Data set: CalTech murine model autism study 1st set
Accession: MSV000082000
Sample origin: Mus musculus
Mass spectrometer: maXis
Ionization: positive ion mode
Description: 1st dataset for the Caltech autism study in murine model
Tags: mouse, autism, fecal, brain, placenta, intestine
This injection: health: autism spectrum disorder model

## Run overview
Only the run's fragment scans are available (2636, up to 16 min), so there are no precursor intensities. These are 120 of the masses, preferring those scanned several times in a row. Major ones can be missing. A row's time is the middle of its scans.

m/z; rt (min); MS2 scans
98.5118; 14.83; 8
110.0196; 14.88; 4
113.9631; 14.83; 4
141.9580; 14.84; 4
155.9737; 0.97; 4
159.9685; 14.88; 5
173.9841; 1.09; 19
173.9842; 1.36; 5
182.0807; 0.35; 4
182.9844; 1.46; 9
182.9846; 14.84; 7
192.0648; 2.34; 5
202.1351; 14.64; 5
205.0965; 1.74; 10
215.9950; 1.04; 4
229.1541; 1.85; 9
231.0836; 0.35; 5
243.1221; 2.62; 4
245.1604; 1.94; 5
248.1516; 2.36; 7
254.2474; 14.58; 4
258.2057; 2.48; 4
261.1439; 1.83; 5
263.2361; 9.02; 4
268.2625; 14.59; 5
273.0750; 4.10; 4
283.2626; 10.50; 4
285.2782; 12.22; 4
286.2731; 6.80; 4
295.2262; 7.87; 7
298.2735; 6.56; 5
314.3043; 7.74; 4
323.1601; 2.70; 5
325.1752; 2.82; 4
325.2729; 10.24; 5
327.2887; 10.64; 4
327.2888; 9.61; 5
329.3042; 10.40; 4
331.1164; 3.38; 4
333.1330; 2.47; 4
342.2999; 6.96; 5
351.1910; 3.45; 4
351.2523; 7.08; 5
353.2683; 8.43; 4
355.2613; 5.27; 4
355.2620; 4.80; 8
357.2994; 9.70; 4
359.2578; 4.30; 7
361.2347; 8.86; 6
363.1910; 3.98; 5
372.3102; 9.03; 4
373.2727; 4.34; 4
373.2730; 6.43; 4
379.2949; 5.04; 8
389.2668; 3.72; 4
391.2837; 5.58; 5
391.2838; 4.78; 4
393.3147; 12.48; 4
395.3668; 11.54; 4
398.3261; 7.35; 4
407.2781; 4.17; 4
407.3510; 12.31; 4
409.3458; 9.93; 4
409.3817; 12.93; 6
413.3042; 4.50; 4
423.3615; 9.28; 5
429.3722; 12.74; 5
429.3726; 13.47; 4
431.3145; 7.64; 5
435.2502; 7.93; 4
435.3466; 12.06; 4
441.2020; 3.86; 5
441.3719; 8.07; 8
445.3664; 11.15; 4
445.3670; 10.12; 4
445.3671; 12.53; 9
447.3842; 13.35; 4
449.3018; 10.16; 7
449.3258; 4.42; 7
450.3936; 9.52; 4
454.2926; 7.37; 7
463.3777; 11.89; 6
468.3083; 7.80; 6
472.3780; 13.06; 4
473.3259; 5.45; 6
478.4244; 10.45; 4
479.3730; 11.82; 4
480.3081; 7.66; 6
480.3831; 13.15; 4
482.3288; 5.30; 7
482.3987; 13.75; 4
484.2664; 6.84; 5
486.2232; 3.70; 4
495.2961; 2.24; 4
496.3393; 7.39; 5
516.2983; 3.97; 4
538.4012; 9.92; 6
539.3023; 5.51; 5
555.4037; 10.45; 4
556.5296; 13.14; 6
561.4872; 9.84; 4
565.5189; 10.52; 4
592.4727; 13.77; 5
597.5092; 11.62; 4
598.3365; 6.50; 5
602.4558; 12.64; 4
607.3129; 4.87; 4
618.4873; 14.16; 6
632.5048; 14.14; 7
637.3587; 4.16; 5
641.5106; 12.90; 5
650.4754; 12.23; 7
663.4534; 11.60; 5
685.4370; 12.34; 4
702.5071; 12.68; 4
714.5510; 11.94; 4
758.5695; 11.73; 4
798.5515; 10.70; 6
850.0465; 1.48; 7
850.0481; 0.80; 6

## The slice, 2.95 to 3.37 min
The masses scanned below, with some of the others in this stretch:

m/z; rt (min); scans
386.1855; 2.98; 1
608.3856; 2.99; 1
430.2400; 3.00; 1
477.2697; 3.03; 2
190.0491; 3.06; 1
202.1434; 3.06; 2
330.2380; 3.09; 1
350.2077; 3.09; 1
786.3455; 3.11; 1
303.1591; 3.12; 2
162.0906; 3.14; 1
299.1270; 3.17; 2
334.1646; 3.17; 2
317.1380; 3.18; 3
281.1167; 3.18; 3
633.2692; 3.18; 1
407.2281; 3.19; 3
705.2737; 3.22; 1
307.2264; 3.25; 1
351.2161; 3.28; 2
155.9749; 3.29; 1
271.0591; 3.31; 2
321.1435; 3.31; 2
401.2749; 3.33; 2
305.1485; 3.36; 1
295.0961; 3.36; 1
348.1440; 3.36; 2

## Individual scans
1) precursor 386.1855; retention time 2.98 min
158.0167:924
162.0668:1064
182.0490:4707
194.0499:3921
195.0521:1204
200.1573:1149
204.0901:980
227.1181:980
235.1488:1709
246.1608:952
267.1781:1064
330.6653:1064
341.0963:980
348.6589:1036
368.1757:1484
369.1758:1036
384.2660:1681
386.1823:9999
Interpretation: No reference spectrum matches. No confident formula. Precursor loses H2O to 368.1757.

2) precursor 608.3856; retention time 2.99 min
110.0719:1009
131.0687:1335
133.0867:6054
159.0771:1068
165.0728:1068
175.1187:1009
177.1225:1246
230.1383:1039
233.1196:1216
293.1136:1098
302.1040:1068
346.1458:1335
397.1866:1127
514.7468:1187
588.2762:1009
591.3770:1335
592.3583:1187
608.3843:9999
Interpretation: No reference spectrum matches. No confident formula.

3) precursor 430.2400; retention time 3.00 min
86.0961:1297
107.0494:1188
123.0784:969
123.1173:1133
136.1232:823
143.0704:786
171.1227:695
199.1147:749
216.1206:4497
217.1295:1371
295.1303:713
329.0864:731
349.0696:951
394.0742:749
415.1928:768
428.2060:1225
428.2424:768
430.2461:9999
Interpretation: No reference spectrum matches. No confident formula. Small ions: 171.1227 C7H15N4O+, 143.0704 C7H11O3+, 107.0494 C7H7O+, 86.0961 C5H12N+.

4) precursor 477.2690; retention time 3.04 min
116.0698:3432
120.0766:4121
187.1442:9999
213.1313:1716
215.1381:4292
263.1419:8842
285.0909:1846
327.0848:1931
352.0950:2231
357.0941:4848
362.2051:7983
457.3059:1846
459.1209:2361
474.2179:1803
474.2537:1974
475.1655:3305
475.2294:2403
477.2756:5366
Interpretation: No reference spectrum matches. No confident formula. Small ions: 116.0698 C5H10NO2+.

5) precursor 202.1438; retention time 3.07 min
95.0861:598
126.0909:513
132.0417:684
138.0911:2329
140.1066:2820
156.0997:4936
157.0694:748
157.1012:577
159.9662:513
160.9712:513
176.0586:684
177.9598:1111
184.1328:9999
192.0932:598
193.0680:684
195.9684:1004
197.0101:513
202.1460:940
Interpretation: Ion formula probably C10H20NO3+. The call may need more than this one scan.
Fragment ions:
  95.0861: C7H11+
  126.0909: C7H12NO+ (C3H8O2 lost)
  138.0911: C8H12NO+
  140.1066: C8H14NO+ (C2H6O2 lost)
  184.1328: C10H18NO2+ (H2O lost)
Candidates for C10H19NO3 [M+H]+, with the chance of each:
  3-(3-ethoxy-2-hydroxypropyl)piperidin-2-one, CCOCC(O)CC1CCCNC1=O (6%)
  4-(2-ethoxyethyl)piperidine-4-carboxylic acid, CCOCCC1(C(=O)O)CCNCC1 (5%)
  other (89%)

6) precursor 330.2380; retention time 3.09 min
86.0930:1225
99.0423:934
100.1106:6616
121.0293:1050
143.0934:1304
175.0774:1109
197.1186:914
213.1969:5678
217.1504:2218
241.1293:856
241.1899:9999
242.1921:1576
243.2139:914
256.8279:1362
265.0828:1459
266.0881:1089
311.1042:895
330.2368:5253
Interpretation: Ion formula probably C16H32N3O4+.

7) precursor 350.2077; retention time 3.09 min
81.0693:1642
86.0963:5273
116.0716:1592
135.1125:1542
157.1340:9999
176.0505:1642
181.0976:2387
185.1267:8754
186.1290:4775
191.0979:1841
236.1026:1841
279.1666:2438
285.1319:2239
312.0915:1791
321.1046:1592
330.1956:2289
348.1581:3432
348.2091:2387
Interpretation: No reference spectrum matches. No confident formula. Small ions: 135.1125 C5H15N2O2+, 86.0963 C5H12N+, 81.0693 C6H9+.

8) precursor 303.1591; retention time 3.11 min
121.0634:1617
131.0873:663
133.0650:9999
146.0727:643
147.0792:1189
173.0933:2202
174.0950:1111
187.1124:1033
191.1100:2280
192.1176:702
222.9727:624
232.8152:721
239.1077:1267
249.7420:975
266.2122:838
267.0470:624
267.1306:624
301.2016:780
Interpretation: Ion formula probably C18H23O4+.
Fragment ions:
  133.0650: C9H9O+
  147.0792: C10H11O+
Candidates for C18H22O4 [M+H]+, with the chance of each:
  Enterodiol, OCC(Cc1cccc(O)c1)C(CO)Cc1cccc(O)c1 (35%)
  2,3-bis[(4-hydroxyphenyl)methyl]butane-1,4-diol, OCC(Cc1ccc(O)cc1)C(CO)Cc1ccc(O)cc1 (4%)
  other (61%)

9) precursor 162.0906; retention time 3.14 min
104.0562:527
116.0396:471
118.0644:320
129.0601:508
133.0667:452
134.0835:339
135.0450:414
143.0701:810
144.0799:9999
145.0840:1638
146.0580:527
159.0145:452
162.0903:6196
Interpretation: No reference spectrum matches. Formula candidates: C10H12NO+ 0.96. Top candidate: [M+H]+ of C10H11NO. Precursor loses H2O to 144.0799. Small ions: 144.0799 C10H10N+.

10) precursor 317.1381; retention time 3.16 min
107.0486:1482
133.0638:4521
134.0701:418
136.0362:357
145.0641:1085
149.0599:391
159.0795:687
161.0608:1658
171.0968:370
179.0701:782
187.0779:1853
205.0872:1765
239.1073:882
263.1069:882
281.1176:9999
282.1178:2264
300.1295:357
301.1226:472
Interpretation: C18H21O5+; most likely C18H20O5 as [M+H]+. No structure assigned.
Fragment ions:
  107.0486: C7H7O+
  133.0638: C9H9O+
  145.0641: C10H9O+
  159.0795: C11H11O+
  179.0701: C10H11O3+
  263.1069: C18H15O2+ (3 H2O lost)
  281.1176: C18H17O3+ (2 H2O lost)

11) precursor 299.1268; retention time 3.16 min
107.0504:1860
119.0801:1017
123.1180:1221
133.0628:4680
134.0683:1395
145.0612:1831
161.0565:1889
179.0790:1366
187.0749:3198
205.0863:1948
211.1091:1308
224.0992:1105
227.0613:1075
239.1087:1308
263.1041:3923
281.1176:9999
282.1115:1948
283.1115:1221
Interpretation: Appears at about the same time as scan 10, and together they fit one molecule, C18H20O5, as [M+H]+ there and [M+H-H2O]+ here. From this scan alone: [M+H]+ of C18H18O4; best candidate, uncertain: Enterolactone, O=C1OCC(Cc2cccc(O)c2)C1Cc1cccc(O)c1.

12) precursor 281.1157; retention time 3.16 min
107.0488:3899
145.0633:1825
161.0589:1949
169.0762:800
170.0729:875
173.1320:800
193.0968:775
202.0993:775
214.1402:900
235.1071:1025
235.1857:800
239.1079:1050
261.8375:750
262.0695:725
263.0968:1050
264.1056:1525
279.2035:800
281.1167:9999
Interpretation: Ion formula probably C18H17O3+. This scan alone may not settle the call.

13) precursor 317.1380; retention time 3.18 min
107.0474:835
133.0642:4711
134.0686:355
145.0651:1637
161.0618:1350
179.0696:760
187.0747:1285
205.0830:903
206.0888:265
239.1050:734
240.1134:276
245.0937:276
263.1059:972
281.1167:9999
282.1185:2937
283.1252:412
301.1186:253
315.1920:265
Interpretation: C18H21O5+; most likely C18H20O5 as [M+H]+. No structure assigned.
Fragment ions:
  133.0642: C9H9O+
  145.0651: C10H9O+
  179.0696: C10H11O3+
  187.0747: C12H11O2+
  239.1050: C16H15O2+ (C2H6O3 lost)
  263.1059: C18H15O2+ (3 H2O lost)
  281.1167: C18H17O3+ (2 H2O lost)

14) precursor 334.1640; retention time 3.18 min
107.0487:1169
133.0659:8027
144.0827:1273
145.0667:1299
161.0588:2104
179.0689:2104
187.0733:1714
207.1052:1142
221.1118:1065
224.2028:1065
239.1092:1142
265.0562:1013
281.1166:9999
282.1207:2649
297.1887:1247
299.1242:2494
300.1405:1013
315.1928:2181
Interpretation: Appears at about the same time as scan 10, and together they fit one molecule, C18H20O5, as [M+H]+ there and [M+NH4]+ here. The ion is then C18H24NO5+.

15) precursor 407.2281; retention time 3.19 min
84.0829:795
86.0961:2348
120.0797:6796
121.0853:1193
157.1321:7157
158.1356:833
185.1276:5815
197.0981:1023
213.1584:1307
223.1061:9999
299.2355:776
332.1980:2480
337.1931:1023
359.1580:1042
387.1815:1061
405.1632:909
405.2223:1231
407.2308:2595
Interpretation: C20H31N4O5+; most likely C20H30N4O5 as [M+H]+. No structure assigned. Likely class: Polypeptides.
Fragment ions:
  86.0961: C5H12N+
  120.0797: C8H10N+
  157.1321: C8H17N2O+
  185.1276: C9H17N2O2+
  213.1584: C11H21N2O2+
  223.1061: C11H15N2O3+
  407.2308: C20H31N4O5+ (precursor)
Candidates for C20H30N4O5 [M+H]+, with the chance of each:
  CC(C)CC(NC(=O)C(C)N)C(=O)NC(Cc1ccccc1)C(=O)NCC(=O)O (in silico) (15%)
  CCC(C)C(NC(=O)C(C)N)C(=O)NC(Cc1ccccc1)C(=O)NCC(=O)O (in silico) (5%)
  other (80%)

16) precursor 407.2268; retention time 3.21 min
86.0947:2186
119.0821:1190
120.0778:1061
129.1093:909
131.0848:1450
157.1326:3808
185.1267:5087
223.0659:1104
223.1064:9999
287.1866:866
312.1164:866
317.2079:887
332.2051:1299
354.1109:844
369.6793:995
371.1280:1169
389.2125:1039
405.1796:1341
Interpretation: C20H31N4O5+; most likely C20H30N4O5 as [M+H]+. No structure assigned. Likely class: Polypeptides. This scan alone may not settle the call.
Fragment ions:
  119.0821: C4H11N2O2+
  131.0848: C10H11+
  157.1326: C8H17N2O+
  223.1064: C11H15N2O3+
  287.1866: C16H23N4O+
Candidates for C20H30N4O5 [M+H]+, with the chance of each:
  CC(C)CC(NC(=O)C(C)N)C(=O)NC(Cc1ccccc1)C(=O)NCC(=O)O (in silico) (14%)
  CCC(C)C(NC(=O)C(C)N)C(=O)NC(Cc1ccccc1)C(=O)NCC(=O)O (in silico) (4%)
  other (82%)

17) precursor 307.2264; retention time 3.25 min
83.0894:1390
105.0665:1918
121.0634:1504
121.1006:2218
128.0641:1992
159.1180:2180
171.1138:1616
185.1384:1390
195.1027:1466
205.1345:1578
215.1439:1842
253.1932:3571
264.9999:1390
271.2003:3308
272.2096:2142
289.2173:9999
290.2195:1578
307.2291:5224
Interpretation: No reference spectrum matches. No confident formula. Small ions: 121.1006 C9H13+.

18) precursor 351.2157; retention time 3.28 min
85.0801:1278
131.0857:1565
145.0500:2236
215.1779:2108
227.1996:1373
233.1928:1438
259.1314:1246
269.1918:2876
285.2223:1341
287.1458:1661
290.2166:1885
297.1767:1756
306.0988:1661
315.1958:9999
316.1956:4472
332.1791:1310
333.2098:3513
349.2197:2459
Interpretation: Composition C20H31O5+; not identified further.

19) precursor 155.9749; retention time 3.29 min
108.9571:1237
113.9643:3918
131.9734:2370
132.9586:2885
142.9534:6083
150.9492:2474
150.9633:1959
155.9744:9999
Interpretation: Reads as inorganic or metal-containing ion.

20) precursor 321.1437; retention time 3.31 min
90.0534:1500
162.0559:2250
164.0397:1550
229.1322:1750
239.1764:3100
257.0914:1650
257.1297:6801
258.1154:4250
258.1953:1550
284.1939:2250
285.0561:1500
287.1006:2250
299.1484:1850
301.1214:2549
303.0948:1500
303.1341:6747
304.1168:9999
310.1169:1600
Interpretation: C16H21N2O5+; most likely C16H20N2O5 as [M+H]+. No structure assigned.

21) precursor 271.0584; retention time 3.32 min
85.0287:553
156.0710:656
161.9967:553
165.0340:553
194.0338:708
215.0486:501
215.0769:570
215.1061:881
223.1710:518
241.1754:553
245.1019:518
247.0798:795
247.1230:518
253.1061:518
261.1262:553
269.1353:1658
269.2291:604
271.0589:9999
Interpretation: Ion formula probably C15H11O5+. This scan alone may not settle the call.

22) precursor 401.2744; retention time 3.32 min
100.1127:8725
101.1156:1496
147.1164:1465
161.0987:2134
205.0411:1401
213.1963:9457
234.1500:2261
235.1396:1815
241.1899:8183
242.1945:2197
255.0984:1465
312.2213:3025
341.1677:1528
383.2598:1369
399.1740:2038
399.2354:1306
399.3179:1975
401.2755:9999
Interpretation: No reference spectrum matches. No confident formula. Small ions: 147.1164 C11H15+.

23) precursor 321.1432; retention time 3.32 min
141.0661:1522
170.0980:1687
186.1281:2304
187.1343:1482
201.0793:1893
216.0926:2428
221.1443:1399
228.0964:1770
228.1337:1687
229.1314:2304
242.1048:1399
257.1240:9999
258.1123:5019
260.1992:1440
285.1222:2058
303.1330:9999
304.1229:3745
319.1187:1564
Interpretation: Ion formula probably C16H21N2O5+.

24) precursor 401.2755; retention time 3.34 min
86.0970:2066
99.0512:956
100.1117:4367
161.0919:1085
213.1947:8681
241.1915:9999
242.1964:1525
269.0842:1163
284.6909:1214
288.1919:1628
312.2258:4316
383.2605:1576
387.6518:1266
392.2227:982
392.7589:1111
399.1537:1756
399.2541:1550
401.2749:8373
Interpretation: Ion formula probably C19H37N4O5+.
Fragment ions:
  86.0970: C5H12N+
  100.1117: C6H14N+
  161.0919: C6H13N2O3+
  213.1947: C12H25N2O+
  288.1919: C13H26N3O4+
  312.2258: C16H30N3O3+ (C3H7NO2 lost)
  401.2749: C19H37N4O5+ (precursor)

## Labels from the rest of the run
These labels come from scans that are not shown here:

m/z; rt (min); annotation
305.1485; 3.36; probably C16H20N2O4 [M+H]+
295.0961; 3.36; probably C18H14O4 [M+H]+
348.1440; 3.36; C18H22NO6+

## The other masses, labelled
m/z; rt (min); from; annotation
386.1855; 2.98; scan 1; unlabelled
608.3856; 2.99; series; probably a PEG-type polymer or detergent, one of a series 44.026 Da apart in neutral mass
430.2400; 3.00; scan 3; unlabelled
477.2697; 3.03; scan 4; unlabelled
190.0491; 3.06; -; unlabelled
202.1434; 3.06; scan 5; tentatively C10H20NO3+
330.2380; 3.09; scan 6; tentatively C16H32N3O4+
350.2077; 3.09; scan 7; unlabelled
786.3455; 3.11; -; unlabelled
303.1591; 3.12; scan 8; tentatively C18H23O4+
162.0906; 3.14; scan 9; unlabelled
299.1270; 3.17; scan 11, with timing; tentatively Enterolactone, C18H18O4 [M+H]+, though it may just be [M+H-H2O]+ of the molecule that gives 317.1380 (C18H20O5)
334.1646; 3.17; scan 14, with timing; probably [M+NH4]+ of the molecule that gives 317.1380 (C18H20O5)
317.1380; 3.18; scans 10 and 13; probably C18H20O5 [M+H]+
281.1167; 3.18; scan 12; tentatively C18H17O3+
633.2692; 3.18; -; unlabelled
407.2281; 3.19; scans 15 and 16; probably C20H30N4O5 [M+H]+
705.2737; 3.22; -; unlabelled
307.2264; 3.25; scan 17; unlabelled
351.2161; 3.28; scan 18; probably C20H31O5+
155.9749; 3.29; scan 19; probably an inorganic or metal-containing ion
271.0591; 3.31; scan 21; tentatively C15H11O5+
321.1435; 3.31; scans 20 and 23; probably C16H20N2O5 [M+H]+
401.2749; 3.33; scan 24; tentatively C19H37N4O5+

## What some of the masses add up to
- At 3.18 min, 2 masses probably come from one molecule, C18H20O5: 317.1380 [M+H]+ and 334.1646 [M+NH4]+.